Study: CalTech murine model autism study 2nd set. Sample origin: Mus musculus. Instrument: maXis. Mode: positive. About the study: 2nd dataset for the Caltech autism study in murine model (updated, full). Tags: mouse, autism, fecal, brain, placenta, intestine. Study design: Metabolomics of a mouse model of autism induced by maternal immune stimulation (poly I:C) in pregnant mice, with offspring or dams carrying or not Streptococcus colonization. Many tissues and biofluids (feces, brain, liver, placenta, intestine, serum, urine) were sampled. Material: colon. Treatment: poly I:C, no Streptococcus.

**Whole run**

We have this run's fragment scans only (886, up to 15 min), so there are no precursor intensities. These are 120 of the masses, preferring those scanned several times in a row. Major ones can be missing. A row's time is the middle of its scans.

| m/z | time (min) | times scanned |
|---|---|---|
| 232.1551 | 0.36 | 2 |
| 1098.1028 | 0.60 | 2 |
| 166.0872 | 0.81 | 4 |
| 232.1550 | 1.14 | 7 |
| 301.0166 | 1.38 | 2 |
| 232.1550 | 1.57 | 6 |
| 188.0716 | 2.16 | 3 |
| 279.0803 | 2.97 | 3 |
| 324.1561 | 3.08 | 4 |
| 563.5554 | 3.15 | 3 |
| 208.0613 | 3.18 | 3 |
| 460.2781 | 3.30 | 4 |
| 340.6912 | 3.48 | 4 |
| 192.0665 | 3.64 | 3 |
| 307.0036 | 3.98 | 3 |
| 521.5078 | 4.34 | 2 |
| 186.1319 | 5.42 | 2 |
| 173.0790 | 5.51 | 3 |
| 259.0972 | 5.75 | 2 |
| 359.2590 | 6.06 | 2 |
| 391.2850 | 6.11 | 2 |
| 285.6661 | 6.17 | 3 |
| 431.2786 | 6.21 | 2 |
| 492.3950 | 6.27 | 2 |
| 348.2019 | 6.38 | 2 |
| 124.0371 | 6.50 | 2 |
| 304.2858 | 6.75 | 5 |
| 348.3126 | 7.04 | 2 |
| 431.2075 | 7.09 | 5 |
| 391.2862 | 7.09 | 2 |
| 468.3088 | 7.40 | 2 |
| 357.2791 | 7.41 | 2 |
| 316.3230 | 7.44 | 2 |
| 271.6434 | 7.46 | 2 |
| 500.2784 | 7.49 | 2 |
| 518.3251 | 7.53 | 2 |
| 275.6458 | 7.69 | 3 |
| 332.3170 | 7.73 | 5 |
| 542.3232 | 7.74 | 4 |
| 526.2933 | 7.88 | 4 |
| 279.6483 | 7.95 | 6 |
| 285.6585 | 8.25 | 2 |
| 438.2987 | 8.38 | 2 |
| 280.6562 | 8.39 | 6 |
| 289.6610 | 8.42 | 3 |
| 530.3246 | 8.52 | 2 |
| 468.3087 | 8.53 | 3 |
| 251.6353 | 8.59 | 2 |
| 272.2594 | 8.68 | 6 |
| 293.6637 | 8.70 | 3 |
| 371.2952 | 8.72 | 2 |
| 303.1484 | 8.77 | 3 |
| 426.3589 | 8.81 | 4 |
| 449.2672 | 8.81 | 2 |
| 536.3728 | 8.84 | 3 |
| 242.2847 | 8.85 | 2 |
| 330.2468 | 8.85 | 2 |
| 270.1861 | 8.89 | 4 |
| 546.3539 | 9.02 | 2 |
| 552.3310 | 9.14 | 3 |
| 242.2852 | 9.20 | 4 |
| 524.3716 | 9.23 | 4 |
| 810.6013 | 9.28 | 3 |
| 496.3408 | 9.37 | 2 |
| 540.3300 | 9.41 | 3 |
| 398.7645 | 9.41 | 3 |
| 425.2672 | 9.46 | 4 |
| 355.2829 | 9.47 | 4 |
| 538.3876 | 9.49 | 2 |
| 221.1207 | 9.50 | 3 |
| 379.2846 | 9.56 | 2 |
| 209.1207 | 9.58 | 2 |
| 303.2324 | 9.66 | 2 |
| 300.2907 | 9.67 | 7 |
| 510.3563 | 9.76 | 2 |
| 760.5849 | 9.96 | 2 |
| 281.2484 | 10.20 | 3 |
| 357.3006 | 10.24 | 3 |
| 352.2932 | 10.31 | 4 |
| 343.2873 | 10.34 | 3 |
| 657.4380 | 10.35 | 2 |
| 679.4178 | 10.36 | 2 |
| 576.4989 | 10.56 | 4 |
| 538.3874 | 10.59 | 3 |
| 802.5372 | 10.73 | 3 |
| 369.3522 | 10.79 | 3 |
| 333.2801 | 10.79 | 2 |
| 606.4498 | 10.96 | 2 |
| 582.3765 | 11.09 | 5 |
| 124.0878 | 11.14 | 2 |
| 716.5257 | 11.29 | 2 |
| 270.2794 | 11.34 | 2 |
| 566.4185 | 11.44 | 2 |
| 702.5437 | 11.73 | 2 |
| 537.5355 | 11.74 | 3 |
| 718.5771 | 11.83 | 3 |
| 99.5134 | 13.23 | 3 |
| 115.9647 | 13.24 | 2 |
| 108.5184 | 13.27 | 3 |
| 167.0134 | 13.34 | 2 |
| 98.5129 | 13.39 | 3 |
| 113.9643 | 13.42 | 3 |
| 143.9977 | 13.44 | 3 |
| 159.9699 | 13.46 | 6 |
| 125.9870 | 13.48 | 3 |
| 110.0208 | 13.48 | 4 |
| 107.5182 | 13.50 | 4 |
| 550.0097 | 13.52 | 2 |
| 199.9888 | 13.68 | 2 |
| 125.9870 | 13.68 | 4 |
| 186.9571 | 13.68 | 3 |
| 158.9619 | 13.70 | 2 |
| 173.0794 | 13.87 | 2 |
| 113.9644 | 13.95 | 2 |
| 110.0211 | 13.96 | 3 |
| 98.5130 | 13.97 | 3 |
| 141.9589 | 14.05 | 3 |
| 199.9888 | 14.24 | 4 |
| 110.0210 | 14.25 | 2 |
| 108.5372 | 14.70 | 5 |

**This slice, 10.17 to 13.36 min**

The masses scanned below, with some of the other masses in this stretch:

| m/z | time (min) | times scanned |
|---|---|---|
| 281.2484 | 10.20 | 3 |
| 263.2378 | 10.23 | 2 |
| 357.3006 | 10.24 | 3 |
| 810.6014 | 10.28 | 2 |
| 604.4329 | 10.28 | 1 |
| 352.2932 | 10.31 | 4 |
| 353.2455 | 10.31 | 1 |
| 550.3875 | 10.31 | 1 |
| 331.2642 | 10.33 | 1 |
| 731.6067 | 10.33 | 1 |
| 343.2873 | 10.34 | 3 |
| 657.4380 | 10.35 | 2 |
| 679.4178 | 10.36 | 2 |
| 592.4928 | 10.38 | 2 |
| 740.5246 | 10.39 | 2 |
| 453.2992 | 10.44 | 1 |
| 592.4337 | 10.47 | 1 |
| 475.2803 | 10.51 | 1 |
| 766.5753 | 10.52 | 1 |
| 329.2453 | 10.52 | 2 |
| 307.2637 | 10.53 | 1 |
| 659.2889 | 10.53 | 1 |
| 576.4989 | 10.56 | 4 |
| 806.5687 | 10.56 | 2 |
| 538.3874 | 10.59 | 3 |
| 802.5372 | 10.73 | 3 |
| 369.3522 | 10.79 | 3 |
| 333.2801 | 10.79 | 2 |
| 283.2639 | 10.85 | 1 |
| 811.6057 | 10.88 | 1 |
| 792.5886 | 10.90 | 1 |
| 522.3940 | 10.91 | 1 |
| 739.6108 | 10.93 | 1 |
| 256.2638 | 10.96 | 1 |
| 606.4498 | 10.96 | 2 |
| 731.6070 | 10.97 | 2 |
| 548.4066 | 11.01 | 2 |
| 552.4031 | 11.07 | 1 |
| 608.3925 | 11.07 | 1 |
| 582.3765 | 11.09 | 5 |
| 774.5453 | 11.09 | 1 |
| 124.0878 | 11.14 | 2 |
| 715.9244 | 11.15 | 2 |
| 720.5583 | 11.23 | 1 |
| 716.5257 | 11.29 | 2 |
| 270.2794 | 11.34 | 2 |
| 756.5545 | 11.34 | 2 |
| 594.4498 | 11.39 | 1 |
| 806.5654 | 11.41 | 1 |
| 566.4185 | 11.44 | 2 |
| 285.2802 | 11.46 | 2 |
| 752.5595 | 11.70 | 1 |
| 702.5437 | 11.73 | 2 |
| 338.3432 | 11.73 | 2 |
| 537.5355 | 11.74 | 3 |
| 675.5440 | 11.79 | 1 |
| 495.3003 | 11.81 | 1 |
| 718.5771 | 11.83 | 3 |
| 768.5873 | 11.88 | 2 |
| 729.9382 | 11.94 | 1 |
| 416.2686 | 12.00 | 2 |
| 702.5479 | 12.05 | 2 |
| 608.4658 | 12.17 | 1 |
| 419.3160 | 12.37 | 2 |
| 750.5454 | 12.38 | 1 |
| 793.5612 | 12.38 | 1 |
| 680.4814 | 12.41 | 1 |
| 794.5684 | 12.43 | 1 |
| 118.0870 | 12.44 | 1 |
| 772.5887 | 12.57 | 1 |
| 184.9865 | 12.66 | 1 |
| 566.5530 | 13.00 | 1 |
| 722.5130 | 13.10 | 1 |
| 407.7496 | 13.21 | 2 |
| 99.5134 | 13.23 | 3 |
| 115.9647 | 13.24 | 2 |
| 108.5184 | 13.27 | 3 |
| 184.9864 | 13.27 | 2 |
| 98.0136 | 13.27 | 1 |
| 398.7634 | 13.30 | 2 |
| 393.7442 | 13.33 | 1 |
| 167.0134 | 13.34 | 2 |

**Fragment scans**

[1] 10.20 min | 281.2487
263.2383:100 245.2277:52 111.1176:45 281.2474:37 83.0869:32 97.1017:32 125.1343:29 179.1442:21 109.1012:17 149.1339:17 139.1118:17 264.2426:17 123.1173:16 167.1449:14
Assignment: C18H33O2+; most likely C18H32O2 as [M+H]+. No structure assigned. Likely class: Fatty Acyls.
Assigned peaks:
m/z 83.0869 C6H11+
m/z 97.1017 C7H13+
m/z 109.1012 C8H13+
m/z 111.1176 C8H15+
m/z 123.1173 C9H15+
m/z 139.1118 C9H15O+
m/z 149.1339 C11H17+
m/z 179.1442 C12H19O+
m/z 245.2277 C18H29+ (loss of 2 H2O)
m/z 263.2383 C18H31O+ (loss of H2O)
m/z 281.2474 C18H33O2+ precursor

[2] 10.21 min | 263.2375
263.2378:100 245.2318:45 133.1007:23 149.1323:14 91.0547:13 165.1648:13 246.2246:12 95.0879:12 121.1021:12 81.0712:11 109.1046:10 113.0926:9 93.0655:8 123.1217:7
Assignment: Elutes with scan 1, and together they fit one molecule, C18H32O2, as [M+H]+ there and [M+H-H2O]+ here. The ion is then C18H31O+.

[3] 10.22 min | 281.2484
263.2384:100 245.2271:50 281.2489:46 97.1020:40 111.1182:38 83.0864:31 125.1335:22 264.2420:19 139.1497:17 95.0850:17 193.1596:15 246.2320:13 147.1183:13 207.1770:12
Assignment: The ion is C18H33O2+. Likely class: Fatty Acyls. A better scan would help confirm this.
Assigned peaks:
m/z 83.0864 C6H11+
m/z 95.0850 C7H11+
m/z 97.1020 C7H13+
m/z 111.1182 C8H15+
m/z 125.1335 C9H17+
m/z 139.1497 C10H19+
m/z 147.1183 C11H15+
m/z 193.1596 C13H21O+ (loss of C5H12O)
m/z 245.2271 C18H29+ (loss of 2 H2O)
m/z 263.2384 C18H31O+ (loss of H2O)
m/z 281.2489 C18H33O2+ precursor

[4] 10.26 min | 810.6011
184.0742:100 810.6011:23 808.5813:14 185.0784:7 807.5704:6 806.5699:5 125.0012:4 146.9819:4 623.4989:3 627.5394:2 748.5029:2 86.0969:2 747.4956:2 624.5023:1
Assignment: Likely the lipid PC 38:4 (C46H84NO8P, [M+H]+). A better scan would help confirm this.
Assigned peaks:
m/z 125.0012 C2H6O4P+
m/z 184.0742 C5H15NO4P+
m/z 810.6011 C46H85NO8P+ precursor

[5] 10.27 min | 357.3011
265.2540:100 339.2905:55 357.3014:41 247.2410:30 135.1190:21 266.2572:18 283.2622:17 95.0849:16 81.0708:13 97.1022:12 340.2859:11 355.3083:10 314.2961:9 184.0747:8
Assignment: The ion is C21H41O4+. A better scan would help confirm this.
Assigned peaks:
m/z 81.0708 C6H9+
m/z 97.1022 C7H13+
m/z 265.2540 C18H33O+ (loss of C3H8O3)
m/z 339.2905 C21H39O3+ (loss of H2O)
m/z 357.3014 C21H41O4+ precursor

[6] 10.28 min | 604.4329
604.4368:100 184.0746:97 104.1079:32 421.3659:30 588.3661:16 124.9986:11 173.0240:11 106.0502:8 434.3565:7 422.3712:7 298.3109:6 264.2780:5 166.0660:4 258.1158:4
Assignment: LPC 24:2, C32H62NO7P, [M+H]+; lysophosphatidylcholine by its class-specific fragments.
Assigned peaks:
m/z 104.1079 C5H14NO+
m/z 106.0502 C3H8NO3+
m/z 166.0660 C12H8N+
m/z 184.0746 C5H15NO4P+
m/z 298.3109 C19H40NO+
m/z 604.4368 C32H63NO7P+ precursor

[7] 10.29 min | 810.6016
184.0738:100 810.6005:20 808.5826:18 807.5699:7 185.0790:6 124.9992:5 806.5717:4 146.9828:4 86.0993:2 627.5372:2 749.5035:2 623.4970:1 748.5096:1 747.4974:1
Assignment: Likely the lipid PC 38:4 (C46H84NO8P, [M+H]+). A better scan would help confirm this.
Assigned peaks:
m/z 184.0738 C5H15NO4P+
m/z 810.6005 C46H85NO8P+ precursor

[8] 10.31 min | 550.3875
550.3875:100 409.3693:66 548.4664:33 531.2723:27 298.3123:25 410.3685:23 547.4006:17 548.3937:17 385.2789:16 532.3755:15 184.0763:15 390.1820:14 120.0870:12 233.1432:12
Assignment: The ion is C28H57NO7P+.

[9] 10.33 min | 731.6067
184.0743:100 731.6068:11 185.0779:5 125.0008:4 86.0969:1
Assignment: The ion is C41H84N2O6P+. Likely class: Sphingolipids.
Assigned peaks:
m/z 184.0743 C5H15NO4P+
m/z 731.6068 C41H84N2O6P+ precursor

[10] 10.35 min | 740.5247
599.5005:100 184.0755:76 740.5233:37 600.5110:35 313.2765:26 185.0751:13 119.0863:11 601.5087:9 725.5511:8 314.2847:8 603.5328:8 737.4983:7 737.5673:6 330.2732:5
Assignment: The ion is C41H75NO8P+. Likely class: Glycerophospholipids. A better scan would help confirm this.
Assigned peaks:
m/z 119.0863 C9H11+
m/z 313.2765 C19H37O3+
m/z 314.2847 C22H36N+
m/z 740.5233 C41H75NO8P+ precursor

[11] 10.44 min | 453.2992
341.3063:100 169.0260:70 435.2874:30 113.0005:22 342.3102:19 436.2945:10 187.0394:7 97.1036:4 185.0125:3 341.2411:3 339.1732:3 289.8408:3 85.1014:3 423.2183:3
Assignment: C22H46O7P+; most likely C22H45O7P as [M+H]+. No structure assigned. Likely class: Glycerophospholipids.
Assigned peaks:
m/z 113.0005 CH6O4P+
m/z 169.0260 C4H10O5P+
m/z 341.3063 C21H41O3+
m/z 435.2874 C22H44O6P+ (loss of H2O)
Candidates for C22H45O7P [M+H]+, with the chance of each:
53% CCCCCCCCCCCCCCCCCC(=O)OCC(O)COP(=O)(O)OC
3% CCCCCCCCCCCCCCCCCC(=O)OC(CO)COP(=O)(O)OC (in silico)
44% other

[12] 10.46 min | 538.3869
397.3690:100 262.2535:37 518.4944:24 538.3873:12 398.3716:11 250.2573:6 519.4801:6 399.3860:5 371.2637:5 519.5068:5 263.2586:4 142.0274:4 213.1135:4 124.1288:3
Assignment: LPE 22:0, C27H56NO7P, [M+H]+; lysophosphatidylethanolamine by its class-specific fragments. Branching and the place of the chain on the backbone are not determined.
Assigned peaks:
m/z 262.2535 C18H32N+
m/z 397.3690 C25H49O3+
m/z 399.3860 C25H51O3+
m/z 538.3873 C27H57NO7P+ precursor

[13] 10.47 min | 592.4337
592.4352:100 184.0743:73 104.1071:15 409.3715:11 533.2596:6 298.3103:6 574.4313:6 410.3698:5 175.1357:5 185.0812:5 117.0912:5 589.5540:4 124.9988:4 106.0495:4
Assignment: Lipid: LPC 23:1 (C31H62NO7P, [M+H]+).
Assigned peaks:
m/z 104.1071 C5H14NO+
m/z 106.0495 C3H8NO3+
m/z 117.0912 C6H13O2+
m/z 184.0743 C5H15NO4P+
m/z 185.0812 C9H13O4+
m/z 409.3715 C29H47N+•
m/z 592.4352 C31H63NO7P+ precursor

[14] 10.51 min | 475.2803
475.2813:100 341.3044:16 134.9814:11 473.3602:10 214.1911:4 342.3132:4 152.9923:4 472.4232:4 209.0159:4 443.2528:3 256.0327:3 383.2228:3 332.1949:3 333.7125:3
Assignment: Comes out with scan 11, and together they fit one molecule, C22H45O7P, as [M+H]+ there and [M+Na]+ here. So this ion is probably C22H45NaO7P+.

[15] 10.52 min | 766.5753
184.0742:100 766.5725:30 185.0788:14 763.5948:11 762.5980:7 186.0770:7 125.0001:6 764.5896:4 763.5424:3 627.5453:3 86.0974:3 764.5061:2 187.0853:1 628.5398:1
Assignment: [M+H]+ of PC O-36:5, C44H80NO7P (rule-based lipid annotation). Only the total of carbons and double bonds is known.
Assigned peaks:
m/z 125.0001 C2H6O4P+
m/z 184.0742 C5H15NO4P+
m/z 766.5725 C44H81NO7P+ precursor

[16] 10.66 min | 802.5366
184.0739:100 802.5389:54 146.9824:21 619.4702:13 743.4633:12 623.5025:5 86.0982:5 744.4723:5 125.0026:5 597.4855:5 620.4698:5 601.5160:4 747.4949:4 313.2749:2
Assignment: The ion is C44H78NNaO8P+. Likely class: Glycerophospholipids.
Assigned peaks:
m/z 146.9824 C2H5NaO4P+
m/z 743.4633 C41H69NaO8P+ (loss of C3H9N)
m/z 802.5389 C44H78NNaO8P+ precursor

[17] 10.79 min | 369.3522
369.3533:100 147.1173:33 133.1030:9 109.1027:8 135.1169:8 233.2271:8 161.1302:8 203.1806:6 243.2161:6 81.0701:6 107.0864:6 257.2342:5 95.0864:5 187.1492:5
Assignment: The ion is C27H45+.
Assigned peaks:
m/z 81.0701 C6H9+
m/z 95.0864 C7H11+
m/z 107.0864 C8H11+
m/z 135.1169 C10H15+
m/z 147.1173 C11H15+
m/z 187.1492 C14H19+
m/z 203.1806 C15H23+
m/z 233.2271 C17H29+
m/z 369.3533 C27H45+ precursor
Candidates, with the chance of each:
11% Cholesterol, CC(C)CCCC(C)C1CCC2C3CC=C4CC(O)CCC4(C)C3CCC12C as [M+H-H2O]+
6% CCCCCCC(C)C1CCC2C3CC=C4CC(O)CCC4(C)C3CCC12C as [M+H-H2O]+
6% CC(C)=CCCC(C)C1CCC2C3CC=C4CCCCC4(C)C3CCC12C as [M+H]+
77% other

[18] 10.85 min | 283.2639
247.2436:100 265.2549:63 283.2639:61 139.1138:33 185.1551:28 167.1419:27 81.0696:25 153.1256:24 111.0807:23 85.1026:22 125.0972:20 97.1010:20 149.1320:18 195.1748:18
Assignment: The ion is C18H35O2+.
Assigned peaks:
m/z 81.0696 C6H9+
m/z 97.1010 C7H13+
m/z 111.0807 C7H11O+
m/z 125.0972 C8H13O+
m/z 185.1551 C11H21O2+ (loss of C7H14)
m/z 195.1748 C13H23O+ (loss of C5H12O)
m/z 247.2436 C18H31+ (loss of 2 H2O)
m/z 265.2549 C18H33O+ (loss of H2O)
m/z 283.2639 C18H35O2+ precursor

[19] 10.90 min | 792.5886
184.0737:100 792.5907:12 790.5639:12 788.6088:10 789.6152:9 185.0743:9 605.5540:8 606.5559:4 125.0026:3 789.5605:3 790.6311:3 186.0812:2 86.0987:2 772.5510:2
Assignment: ether phosphatidylcholine; PC O-38:6; C46H82NO7P; [M+H]+.
Assigned peaks:
m/z 184.0737 C5H15NO4P+
m/z 605.5540 C39H73O4+
m/z 792.5907 C46H83NO7P+ precursor

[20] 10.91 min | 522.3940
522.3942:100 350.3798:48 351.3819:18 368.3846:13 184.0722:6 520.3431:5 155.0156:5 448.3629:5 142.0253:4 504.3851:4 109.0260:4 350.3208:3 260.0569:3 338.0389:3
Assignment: Tentative composition C27H57NO6P+.
Assigned peaks:
m/z 350.3798 C24H48N+
m/z 504.3851 C27H55NO5P+ (loss of H2O)
m/z 522.3942 C27H57NO6P+ precursor

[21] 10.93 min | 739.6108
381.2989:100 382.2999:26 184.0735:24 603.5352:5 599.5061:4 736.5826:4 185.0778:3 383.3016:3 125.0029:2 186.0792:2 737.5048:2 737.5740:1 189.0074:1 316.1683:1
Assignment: The ion is C42H84NaO8+.
Assigned peaks:
m/z 381.2989 C21H42NaO4+

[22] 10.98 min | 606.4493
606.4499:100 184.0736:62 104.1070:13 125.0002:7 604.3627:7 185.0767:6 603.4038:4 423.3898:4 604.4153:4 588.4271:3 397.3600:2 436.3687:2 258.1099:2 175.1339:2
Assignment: lysophosphatidylcholine; LPC 24:1; C32H64NO7P; [M+H]+. The chain is known only by its carbons and double bonds.
Assigned peaks:
m/z 104.1070 C5H14NO+
m/z 125.0002 C2H6O4P+
m/z 184.0736 C5H15NO4P+
m/z 606.4499 C32H65NO7P+ precursor

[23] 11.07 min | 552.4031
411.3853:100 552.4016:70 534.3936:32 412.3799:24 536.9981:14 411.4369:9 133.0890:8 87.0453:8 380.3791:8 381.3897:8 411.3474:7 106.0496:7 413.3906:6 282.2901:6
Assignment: LPE 23:0, C28H58NO7P, [M+H]+; lysophosphatidylethanolamine by its class-specific fragments. Branching and the place of the chain on the backbone are not determined.
Assigned peaks:
m/z 87.0453 C4H7O2+
m/z 106.0496 C3H8NO3+
m/z 411.3474 C25H47O4+
m/z 411.3853 C26H51O3+
m/z 412.3799 C25H50NO3+
m/z 534.3936 C28H57NO6P+ (loss of H2O)
m/z 552.4016 C28H59NO7P+ precursor

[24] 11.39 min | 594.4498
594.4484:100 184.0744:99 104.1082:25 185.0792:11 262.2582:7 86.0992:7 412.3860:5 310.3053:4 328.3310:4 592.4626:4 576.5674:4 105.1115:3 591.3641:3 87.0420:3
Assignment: Lipid: LPC 23:0 (C31H64NO7P, [M+H]+).
Assigned peaks:
m/z 104.1082 C5H14NO+
m/z 184.0744 C5H15NO4P+
m/z 594.4484 C31H65NO7P+ precursor

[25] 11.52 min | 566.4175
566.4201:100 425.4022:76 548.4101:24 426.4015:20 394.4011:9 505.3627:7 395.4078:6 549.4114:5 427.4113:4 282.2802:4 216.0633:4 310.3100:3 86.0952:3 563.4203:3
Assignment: Lipid: LPE 24:0 (C29H60NO7P, [M+H]+). The spectrum gives chain length, not branching or attachment site.
Assigned peaks:
m/z 216.0633 C5H15NO6P+
m/z 282.2802 C18H36NO+
m/z 425.4022 C27H53O3+
m/z 548.4101 C29H59NO6P+ (loss of H2O)
m/z 566.4201 C29H61NO7P+ precursor

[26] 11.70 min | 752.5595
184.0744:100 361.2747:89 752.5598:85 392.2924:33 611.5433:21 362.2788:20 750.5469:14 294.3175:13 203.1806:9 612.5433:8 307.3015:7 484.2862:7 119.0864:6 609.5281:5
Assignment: The ion is C43H79NO7P+. Likely class: Glycerophospholipids.
Assigned peaks:
m/z 119.0864 C9H11+
m/z 184.0744 C5H15NO4P+
m/z 203.1806 C15H23+
m/z 294.3175 C20H40N+
m/z 307.3015 C21H39O+
m/z 361.2747 C23H37O3+
m/z 392.2924 C24H40O4+•
m/z 484.2862 C25H43NO6P+
m/z 609.5281 C41H69O3+
m/z 611.5433 C41H71O3+
m/z 752.5598 C43H79NO7P+ precursor

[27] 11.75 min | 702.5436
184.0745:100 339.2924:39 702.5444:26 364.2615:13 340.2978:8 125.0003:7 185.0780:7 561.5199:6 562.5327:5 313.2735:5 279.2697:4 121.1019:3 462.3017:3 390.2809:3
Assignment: The ion is C39H77NO7P+. Likely class: Glycerophospholipids.
Assigned peaks:
m/z 125.0003 C2H6O4P+
m/z 184.0745 C5H15NO4P+
m/z 279.2697 C19H35O+
m/z 339.2924 C21H39O3+
m/z 364.2615 C18H39NO4P+
m/z 562.5327 C33H73NO3P+
m/z 702.5444 C39H77NO7P+ precursor

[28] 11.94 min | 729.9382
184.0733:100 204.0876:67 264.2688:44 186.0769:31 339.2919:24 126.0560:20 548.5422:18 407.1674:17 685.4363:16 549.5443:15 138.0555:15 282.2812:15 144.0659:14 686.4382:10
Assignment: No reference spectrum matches. No confident formula. Small ions: 144.0659 C6H10NO3+, 138.0555 C7H8NO2+, 126.0560 C6H8NO2+.

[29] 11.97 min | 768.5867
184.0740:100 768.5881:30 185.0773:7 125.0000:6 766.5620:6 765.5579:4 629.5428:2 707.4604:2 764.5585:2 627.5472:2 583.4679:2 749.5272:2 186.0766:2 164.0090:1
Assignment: [M+H]+ of PC O-36:4, C44H82NO7P.
Assigned peaks:
m/z 125.0000 C2H6O4P+
m/z 184.0740 C5H15NO4P+
m/z 768.5881 C44H83NO7P+ precursor

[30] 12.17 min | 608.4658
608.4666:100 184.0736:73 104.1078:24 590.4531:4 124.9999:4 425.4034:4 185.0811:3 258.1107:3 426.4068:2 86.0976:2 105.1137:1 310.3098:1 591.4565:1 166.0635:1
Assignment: Lipid: LPC 24:0 (C32H66NO7P, [M+H]+).
Assigned peaks:
m/z 104.1078 C5H14NO+
m/z 124.9999 C2H6O4P+
m/z 184.0736 C5H15NO4P+
m/z 185.0811 C9H13O4+
m/z 258.1107 C8H21NO6P+
m/z 608.4666 C32H67NO7P+ precursor

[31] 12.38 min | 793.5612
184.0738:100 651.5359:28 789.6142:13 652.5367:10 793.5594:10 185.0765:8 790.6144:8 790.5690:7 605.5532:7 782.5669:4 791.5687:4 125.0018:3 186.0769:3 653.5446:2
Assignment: Tentative composition C45H79NO8P+. What was isolated is the M+1 isotope of that ion.

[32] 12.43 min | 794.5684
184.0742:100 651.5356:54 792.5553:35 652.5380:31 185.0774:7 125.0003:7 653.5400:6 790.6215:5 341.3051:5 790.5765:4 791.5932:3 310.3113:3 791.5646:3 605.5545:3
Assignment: The ion is C45H81NO8P+. Likely class: Glycerophospholipids.
Assigned peaks:
m/z 125.0003 C2H6O4P+
m/z 184.0742 C5H15NO4P+

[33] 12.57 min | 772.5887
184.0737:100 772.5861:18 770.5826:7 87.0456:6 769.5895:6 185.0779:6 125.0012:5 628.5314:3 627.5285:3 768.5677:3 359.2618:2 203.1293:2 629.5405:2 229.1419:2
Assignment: The ion is C43H83NO8P+. Likely class: Glycerophospholipids.
Assigned peaks:
m/z 125.0012 C2H6O4P+
m/z 184.0737 C5H15NO4P+
m/z 772.5861 C43H83NO8P+ precursor

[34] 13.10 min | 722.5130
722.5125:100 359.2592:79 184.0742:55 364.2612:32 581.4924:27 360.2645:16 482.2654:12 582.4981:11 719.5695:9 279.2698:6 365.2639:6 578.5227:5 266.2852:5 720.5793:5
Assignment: The ion is C41H73NO7P+. Likely class: Glycerophospholipids.
Assigned peaks:
m/z 184.0742 C5H15NO4P+
m/z 266.2852 C18H36N+
m/z 279.2698 C19H35O+
m/z 359.2592 C23H35O3+
m/z 364.2612 C18H39NO4P+
m/z 722.5125 C41H73NO7P+ precursor

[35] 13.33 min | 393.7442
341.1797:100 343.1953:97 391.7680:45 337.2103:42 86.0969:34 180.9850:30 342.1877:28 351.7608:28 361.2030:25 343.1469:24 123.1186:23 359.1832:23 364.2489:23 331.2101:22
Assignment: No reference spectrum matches. No confident formula. Small ions: 86.0969 C5H12N+. Possible markers: 86.0969 (leucine or isoleucine immonium).

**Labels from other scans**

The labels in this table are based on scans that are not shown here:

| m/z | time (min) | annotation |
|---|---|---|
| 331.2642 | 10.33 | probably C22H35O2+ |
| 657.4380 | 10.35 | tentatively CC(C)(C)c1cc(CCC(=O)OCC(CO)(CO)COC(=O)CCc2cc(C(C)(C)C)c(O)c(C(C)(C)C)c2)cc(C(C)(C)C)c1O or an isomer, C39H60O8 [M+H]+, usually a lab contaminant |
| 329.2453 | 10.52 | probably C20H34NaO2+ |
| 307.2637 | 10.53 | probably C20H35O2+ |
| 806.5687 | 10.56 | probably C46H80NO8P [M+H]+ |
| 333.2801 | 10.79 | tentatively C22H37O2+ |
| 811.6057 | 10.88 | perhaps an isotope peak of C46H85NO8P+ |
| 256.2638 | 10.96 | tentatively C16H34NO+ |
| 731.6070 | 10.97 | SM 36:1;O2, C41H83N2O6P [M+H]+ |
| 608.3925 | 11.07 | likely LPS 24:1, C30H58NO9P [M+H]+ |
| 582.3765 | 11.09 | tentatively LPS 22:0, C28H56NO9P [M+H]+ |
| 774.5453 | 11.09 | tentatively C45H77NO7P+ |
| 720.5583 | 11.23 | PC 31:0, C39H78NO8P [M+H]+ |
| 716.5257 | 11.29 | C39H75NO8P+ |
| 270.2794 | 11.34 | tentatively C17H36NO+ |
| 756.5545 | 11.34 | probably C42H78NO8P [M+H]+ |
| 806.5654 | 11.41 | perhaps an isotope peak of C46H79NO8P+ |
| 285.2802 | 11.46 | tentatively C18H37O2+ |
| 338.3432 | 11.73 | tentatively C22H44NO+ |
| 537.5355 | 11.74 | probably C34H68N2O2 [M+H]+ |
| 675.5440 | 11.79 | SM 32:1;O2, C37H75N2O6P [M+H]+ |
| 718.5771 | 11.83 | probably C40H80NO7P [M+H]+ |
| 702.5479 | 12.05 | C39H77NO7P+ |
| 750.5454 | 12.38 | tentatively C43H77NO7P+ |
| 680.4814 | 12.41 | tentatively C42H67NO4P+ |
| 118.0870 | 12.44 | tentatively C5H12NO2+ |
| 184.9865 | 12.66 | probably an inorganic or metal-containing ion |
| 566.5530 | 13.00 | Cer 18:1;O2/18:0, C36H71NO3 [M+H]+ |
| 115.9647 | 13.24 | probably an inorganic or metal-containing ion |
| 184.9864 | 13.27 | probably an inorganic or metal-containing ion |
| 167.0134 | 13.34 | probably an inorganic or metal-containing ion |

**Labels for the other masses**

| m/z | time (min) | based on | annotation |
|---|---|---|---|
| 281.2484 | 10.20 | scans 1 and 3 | probably C18H32O2 [M+H]+ |
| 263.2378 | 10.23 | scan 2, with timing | probably [M+H-H2O]+ of the molecule that gives 281.2484 (C18H32O2) |
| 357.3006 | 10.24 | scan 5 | probably C21H41O4+ |
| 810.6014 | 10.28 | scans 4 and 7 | likely PC 38:4, C46H84NO8P [M+H]+ |
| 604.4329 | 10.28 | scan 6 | LPC 24:2, C32H62NO7P [M+H]+ |
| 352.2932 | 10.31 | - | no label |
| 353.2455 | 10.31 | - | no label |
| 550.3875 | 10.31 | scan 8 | probably C28H57NO7P+ |
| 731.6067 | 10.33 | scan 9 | C41H84N2O6P+ |
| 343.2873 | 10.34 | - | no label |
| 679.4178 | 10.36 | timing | probably [M+Na]+ of the molecule that gives 657.4380 (C39H60O8), usually a lab contaminant |
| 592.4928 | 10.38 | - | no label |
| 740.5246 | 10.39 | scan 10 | probably C41H75NO8P+ |
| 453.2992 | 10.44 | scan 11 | probably C22H45O7P [M+H]+ |
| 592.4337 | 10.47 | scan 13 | LPC 23:1, C31H62NO7P [M+H]+ |
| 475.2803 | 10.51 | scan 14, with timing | probably [M+Na]+ of the molecule that gives 453.2992 (C22H45O7P) |
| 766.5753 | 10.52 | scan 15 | PC O-36:5, C44H80NO7P [M+H]+ |
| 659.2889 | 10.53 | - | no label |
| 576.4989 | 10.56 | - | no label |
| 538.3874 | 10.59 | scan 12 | LPE 22:0, C27H56NO7P [M+H]+ |
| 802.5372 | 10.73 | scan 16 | C44H78NNaO8P+ |
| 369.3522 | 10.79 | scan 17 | C27H45+ |
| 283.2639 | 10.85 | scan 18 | C18H35O2+ |
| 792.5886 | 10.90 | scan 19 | PC O-38:6, C46H82NO7P [M+H]+ |
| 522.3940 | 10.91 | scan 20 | tentatively C27H57NO6P+ |
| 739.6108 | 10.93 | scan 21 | C42H84NaO8+ |
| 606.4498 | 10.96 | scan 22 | LPC 24:1, C32H64NO7P [M+H]+ |
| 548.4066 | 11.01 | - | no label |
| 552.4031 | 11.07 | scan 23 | LPE 23:0, C28H58NO7P [M+H]+ |
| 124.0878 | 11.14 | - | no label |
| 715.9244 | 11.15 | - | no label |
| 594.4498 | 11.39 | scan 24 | LPC 23:0, C31H64NO7P [M+H]+ |
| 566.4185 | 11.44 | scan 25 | LPE 24:0, C29H60NO7P [M+H]+ |
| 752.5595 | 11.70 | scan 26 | C43H79NO7P+ |
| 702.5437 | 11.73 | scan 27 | C39H77NO7P+ |
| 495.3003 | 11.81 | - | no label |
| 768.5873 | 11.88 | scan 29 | PC O-36:4, C44H82NO7P [M+H]+ |
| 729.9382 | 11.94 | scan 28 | no label |
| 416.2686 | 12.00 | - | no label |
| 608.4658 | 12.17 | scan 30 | LPC 24:0, C32H66NO7P [M+H]+ |
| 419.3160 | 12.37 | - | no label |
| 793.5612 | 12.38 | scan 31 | perhaps an isotope peak of C45H79NO8P+ |
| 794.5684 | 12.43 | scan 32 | C45H81NO8P+ |
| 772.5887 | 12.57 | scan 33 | C43H83NO8P+ |
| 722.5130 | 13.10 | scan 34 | C41H73NO7P+ |
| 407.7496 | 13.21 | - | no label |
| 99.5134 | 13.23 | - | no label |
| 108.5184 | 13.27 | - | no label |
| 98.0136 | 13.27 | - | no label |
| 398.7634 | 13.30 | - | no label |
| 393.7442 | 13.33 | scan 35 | no label |

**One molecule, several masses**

- At 10.20 min, 2 masses probably come from one molecule, C18H32O2: 281.2484 [M+H]+ and 263.2378 [M+H-H2O]+.
- At 10.35 min, 2 masses probably come from one molecule, tentatively CC(C)(C)c1cc(CCC(=O)OCC(CO)(CO)COC(=O)CCc2cc(C(C)(C)C)c(O)c(C(C)(C)C)c2)cc(C(C)(C)C)c1O or an isomer (C39H60O8), usually a lab contaminant: 657.4380 [M+H]+ and 679.4178 [M+Na]+.
- At 10.44 min, 2 masses probably come from one molecule, C22H45O7P: 453.2992 [M+H]+ and 475.2803 [M+Na]+.